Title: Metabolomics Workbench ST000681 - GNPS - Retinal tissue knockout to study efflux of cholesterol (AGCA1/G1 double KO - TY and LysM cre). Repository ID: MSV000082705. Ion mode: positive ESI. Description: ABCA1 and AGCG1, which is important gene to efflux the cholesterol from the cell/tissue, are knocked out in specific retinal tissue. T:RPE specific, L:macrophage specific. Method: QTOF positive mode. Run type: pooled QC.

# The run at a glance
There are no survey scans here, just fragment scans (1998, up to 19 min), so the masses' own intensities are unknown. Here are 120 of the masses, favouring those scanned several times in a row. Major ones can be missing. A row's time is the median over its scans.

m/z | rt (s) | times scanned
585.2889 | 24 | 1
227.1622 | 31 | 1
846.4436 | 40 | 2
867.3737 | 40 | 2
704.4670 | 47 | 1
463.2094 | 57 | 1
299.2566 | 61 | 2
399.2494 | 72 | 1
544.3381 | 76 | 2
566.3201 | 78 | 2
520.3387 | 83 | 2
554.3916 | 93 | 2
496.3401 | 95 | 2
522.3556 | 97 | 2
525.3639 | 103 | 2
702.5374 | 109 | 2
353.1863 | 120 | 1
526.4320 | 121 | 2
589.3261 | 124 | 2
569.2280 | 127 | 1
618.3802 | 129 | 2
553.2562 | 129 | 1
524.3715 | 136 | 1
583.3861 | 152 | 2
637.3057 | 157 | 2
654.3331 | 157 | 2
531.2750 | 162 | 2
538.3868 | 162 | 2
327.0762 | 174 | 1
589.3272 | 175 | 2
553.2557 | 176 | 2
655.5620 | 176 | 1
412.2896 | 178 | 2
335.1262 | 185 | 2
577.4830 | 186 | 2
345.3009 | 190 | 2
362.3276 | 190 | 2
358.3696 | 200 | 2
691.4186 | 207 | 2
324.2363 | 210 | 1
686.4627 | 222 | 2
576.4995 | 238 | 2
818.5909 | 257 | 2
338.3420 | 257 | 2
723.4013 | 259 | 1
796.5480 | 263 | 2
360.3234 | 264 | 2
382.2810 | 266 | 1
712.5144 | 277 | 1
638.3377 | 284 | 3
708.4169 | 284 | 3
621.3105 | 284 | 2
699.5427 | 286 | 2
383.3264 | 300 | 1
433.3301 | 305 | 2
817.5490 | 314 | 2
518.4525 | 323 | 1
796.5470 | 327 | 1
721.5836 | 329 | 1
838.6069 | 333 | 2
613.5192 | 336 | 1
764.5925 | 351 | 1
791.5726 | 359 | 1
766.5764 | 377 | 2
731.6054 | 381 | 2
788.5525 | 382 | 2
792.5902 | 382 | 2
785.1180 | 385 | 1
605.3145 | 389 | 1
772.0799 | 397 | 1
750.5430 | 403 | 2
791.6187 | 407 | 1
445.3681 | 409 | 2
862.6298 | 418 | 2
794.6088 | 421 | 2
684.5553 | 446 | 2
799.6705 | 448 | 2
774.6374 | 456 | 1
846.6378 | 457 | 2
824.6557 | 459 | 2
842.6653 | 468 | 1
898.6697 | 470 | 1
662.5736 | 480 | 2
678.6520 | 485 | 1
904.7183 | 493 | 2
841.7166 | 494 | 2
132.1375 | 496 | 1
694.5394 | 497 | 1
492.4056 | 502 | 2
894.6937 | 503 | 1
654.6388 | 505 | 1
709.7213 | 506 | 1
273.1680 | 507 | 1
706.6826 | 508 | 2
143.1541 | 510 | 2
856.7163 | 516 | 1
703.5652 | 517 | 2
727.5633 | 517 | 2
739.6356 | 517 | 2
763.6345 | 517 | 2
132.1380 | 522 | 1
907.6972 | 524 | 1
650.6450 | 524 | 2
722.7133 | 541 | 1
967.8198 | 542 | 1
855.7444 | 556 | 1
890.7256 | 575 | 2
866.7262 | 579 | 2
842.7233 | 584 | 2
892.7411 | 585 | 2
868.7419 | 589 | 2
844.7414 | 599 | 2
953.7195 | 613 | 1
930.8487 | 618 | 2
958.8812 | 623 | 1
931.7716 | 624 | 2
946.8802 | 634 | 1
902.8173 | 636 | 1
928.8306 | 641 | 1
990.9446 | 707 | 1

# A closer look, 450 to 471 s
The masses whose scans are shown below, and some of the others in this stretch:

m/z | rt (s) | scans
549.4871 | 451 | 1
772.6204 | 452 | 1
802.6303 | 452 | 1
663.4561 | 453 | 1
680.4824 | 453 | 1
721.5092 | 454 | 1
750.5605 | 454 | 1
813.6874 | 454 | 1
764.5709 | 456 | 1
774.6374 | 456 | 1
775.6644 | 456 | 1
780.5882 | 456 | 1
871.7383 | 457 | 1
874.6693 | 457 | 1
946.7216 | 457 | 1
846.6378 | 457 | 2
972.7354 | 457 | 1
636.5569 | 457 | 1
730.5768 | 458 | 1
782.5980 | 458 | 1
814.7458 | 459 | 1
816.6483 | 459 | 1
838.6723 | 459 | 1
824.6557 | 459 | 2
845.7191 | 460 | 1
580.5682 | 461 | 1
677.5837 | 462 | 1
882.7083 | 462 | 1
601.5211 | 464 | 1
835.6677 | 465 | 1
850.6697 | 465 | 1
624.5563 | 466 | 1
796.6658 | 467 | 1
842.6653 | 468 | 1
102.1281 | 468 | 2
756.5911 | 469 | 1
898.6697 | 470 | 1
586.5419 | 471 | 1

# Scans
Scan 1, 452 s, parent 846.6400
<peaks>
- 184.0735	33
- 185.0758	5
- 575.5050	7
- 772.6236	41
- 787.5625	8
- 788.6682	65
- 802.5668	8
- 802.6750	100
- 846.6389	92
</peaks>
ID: Best ion formula, uncertain: C48H90NNaO7P+. Another ion of the same compound would help confirm this.

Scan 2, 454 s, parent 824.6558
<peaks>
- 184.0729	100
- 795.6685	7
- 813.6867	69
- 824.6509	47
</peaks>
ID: ether phosphatidylcholine; PC O-40:4; C48H90NO7P; [M+H]+.
Annotated peaks: m/z 824.6509 precursor; m/z 184.0729 C5H15NO4P+

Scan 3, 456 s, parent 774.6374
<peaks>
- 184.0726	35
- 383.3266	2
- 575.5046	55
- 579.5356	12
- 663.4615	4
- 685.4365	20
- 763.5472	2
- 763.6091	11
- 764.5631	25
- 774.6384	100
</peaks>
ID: ether phosphatidylcholine; PC O-36:1; C44H88NO7P; [M+H]+.
Annotated peaks: m/z 774.6384 precursor; m/z 579.5356 C37H71O4+ (C7H18NO3P lost); m/z 184.0726 C5H15NO4P+

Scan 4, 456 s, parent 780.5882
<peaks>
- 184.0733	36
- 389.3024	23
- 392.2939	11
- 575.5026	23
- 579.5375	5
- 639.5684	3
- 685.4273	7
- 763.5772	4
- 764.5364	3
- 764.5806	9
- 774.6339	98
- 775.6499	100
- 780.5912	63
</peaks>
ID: The ion is C45H83NO7P+. This scan alone may not settle the call. Some main peaks are unassigned, so the spectrum may be mixed.

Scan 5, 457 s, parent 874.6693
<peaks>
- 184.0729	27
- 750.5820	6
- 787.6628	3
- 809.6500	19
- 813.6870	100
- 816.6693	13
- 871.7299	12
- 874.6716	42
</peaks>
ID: Best ion formula, uncertain: C52H93NO7P+.

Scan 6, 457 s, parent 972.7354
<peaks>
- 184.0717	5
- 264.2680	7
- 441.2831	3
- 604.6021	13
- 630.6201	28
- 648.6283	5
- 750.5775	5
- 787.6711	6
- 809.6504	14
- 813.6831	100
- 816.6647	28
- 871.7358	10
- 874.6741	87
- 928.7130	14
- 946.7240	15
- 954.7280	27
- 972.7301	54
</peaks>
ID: Probably Hex2Cer 42:2;O2, C54H101NO13, as [M+H]+.
Annotated peaks: m/z 972.7301 precursor; m/z 954.7280 C54H100NO12+ (H2O lost); m/z 946.7240 C52H100NO13+ (C2H2 lost); m/z 928.7130 C52H98NO12+ (C2H4O lost); m/z 874.6741 C52H92NO9+; m/z 813.6831 C48H93O9+ (C6H9NO4 lost); m/z 809.6504 C48H89O9+ (C6H13NO4 lost); m/z 648.6283 C42H82NO3+; m/z 630.6201 C42H80NO2+; m/z 604.6021 C40H78NO2+; m/z 264.2680 C18H34N+

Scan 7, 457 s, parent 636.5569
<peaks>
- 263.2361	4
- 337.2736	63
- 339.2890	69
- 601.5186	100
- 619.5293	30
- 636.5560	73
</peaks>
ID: The fragments point to diacylglycerol: DG 18:1_18:2, C39H70O5, [M+NH4]+. Double-bond positions are not determined.
Annotated peaks: m/z 636.5560 precursor; m/z 619.5293 C39H71O5+ (NH3 lost); m/z 601.5186 C39H69O4+ (H2O + NH3 lost); m/z 339.2890 C21H39O3+; m/z 337.2736 C21H37O3+

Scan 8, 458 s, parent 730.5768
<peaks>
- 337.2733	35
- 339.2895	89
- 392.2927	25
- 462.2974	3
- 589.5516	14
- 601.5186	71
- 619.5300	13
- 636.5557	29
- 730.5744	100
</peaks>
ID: The ion is C41H81NO7P+. Likely class: Glycerophospholipids.
Annotated peaks: m/z 730.5744 precursor; m/z 601.5186 C39H69O4+; m/z 589.5516 C39H73O3+ (C2H8NO4P lost); m/z 339.2895 C21H39O3+; m/z 337.2733 C21H37O3+

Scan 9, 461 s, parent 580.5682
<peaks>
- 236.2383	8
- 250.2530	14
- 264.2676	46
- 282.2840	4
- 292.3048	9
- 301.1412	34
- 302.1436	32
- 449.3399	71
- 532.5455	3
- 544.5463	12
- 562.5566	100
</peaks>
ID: Likely formula C37H73NO3 ([M+H]+, ion C37H74NO3+). Likely class: Sphingolipids.
Annotated peaks: m/z 562.5566 C37H72NO2+ (H2O lost); m/z 544.5463 C37H70NO+ (2 H2O lost); m/z 264.2676 C18H34N+; m/z 250.2530 C17H32N+; m/z 236.2383 C16H30N+

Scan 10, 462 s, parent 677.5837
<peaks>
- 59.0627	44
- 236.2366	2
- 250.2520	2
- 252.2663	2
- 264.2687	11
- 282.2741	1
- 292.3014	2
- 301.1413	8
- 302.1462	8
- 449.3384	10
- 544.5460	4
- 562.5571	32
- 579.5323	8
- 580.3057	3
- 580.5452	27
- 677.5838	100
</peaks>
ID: Likely inorganic or metal-containing ion. This scan alone may not settle the call.

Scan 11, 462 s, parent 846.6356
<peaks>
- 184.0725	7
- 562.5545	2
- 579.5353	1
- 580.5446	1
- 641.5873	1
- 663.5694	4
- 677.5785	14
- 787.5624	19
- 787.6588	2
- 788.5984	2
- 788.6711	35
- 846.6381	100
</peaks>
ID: Elutes with scan 2, and the two masses fit one molecule, C48H90NO7P, as [M+H]+ there and [M+Na]+ here. So this ion is probably C48H90NNaO7P+.
Annotated peaks: m/z 846.6381 precursor; m/z 787.5624 C45H81NaO7P+ (C3H9N lost)

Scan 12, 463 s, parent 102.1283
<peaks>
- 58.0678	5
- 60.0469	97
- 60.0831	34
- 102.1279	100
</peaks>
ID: Best ion formula, uncertain: C6H16N+.

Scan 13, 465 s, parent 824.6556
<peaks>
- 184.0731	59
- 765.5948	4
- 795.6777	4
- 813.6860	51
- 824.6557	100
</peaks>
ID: Level 3: PC O-40:4 | C48H90NO7P | [M+H]+.
Annotated peaks: m/z 824.6557 precursor; m/z 184.0731 C5H15NO4P+

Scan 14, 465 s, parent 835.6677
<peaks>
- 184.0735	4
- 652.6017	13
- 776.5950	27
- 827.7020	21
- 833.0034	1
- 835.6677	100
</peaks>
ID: Likely formula C47H93N2O6P ([M+Na]+, ion C47H93N2NaO6P+). Likely class: Sphingolipids.
Annotated peaks: m/z 835.6677 precursor; m/z 776.5950 C44H84NNaO6P+ (C3H9N lost)

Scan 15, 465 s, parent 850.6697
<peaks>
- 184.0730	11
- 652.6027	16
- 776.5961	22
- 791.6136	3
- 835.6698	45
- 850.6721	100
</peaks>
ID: Best ion formula, uncertain: C50H93NO7P+. This scan alone may not settle the call.
Annotated peaks: m/z 850.6721 precursor; m/z 776.5961 C46H83NO6P+ (C4H10O lost); m/z 652.6027 C44H78NO2+ (C6H15O5P lost); m/z 184.0730 C5H15NO4P+

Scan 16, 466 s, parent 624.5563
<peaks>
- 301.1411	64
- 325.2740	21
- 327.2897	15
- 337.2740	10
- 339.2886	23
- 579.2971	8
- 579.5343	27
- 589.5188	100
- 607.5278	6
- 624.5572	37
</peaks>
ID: [M+NH4]+ of DG 35:2, C38H70O5 (rule-based lipid annotation).
Annotated peaks: m/z 624.5572 precursor; m/z 607.5278 C38H71O5+ (NH3 lost); m/z 589.5188 C38H69O4+ (H2O + NH3 lost); m/z 579.5343 C37H71O4+ (CH3NO lost); m/z 339.2886 C21H39O3+; m/z 337.2740 C21H37O3+; m/z 327.2897 C20H39O3+; m/z 325.2740 C20H37O3+

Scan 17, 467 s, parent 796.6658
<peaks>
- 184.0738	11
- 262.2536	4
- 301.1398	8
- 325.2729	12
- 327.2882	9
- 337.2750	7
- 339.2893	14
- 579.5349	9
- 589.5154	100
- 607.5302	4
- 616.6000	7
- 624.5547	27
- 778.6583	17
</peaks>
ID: Probably HexCer 41:2;O2, C47H89NO8, as [M+H]+.
Annotated peaks: m/z 778.6583 C47H88NO7+ (H2O lost); m/z 624.5547 C38H74NO5+ (C9H16O3 lost); m/z 616.6000 C41H78NO2+ (C6H12O6 lost); m/z 589.5154 C38H69O4+; m/z 579.5349 C37H71O4+; m/z 339.2893 C21H39O3+; m/z 337.2750 C21H37O3+; m/z 327.2882 C20H39O3+; m/z 325.2729 C20H37O3+; m/z 262.2536 C18H32N+

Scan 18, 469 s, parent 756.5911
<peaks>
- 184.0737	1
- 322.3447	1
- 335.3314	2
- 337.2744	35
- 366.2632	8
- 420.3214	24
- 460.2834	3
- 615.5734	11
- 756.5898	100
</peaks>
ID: Likely formula C43H82NO7P ([M+H]+, ion C43H83NO7P+). Likely class: Glycerophospholipids.
Annotated peaks: m/z 756.5898 precursor; m/z 615.5734 C41H75O3+ (C2H8NO4P lost); m/z 460.2834 C23H43NO6P+; m/z 420.3214 C22H47NO4P+; m/z 366.2632 C21H36NO4+; m/z 337.2744 C21H37O3+; m/z 335.3314 C23H43O+

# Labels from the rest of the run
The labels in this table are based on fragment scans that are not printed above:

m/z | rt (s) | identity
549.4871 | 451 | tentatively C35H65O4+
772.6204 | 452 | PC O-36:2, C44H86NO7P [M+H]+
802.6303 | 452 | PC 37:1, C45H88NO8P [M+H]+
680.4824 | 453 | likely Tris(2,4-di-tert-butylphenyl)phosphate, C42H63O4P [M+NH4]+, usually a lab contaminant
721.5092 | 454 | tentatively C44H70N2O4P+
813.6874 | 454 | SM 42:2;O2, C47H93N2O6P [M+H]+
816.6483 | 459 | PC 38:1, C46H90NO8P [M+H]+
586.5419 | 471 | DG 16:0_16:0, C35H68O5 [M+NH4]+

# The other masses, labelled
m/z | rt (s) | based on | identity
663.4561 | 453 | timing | probably [M+H]+ of the molecule that gives 680.4824 (likely Tris(2,4-di-tert-butylphenyl)phosphate), usually a lab contaminant
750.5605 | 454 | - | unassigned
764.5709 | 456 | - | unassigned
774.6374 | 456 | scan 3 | PC O-36:1, C44H88NO7P [M+H]+
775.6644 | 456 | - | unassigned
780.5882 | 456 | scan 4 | probably C45H83NO7P+ (the spectrum may be mixed)
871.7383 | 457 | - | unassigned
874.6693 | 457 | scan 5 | tentatively C52H93NO7P+
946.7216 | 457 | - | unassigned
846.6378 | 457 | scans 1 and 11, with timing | probably [M+Na]+ of the molecule that gives 824.6557 (PC O-40:4)
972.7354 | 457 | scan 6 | likely Hex2Cer 42:2;O2, C54H101NO13 [M+H]+
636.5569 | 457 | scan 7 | DG 18:1_18:2, C39H70O5 [M+NH4]+
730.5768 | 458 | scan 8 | C41H81NO7P+
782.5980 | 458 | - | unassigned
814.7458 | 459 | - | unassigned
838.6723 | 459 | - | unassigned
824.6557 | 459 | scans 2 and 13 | PC O-40:4, C48H90NO7P [M+H]+
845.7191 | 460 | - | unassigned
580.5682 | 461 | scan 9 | probably C37H73NO3 [M+H]+
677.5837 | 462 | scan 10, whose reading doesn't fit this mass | unassigned
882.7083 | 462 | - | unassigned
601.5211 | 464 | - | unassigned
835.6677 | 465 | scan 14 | probably C47H93N2O6P [M+Na]+
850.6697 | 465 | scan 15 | tentatively C50H93NO7P+
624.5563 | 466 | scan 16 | DG 35:2, C38H70O5 [M+NH4]+
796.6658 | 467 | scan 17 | likely HexCer 41:2;O2, C47H89NO8 [M+H]+
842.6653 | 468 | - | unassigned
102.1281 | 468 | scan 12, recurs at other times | tentatively C6H16N+ (perhaps background, or a peak's tail)
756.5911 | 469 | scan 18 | probably C43H82NO7P [M+H]+
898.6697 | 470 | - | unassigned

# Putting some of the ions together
- At 453 s, 2 masses probably come from one molecule, likely Tris(2,4-di-tert-butylphenyl)phosphate (C42H63O4P), usually a lab contaminant: 680.4824 [M+NH4]+ and 663.4561 [M+H]+.
- At 459 s, 2 masses probably come from one molecule, PC O-40:4 (C48H90NO7P): 824.6557 [M+H]+ and 846.6378 [M+Na]+.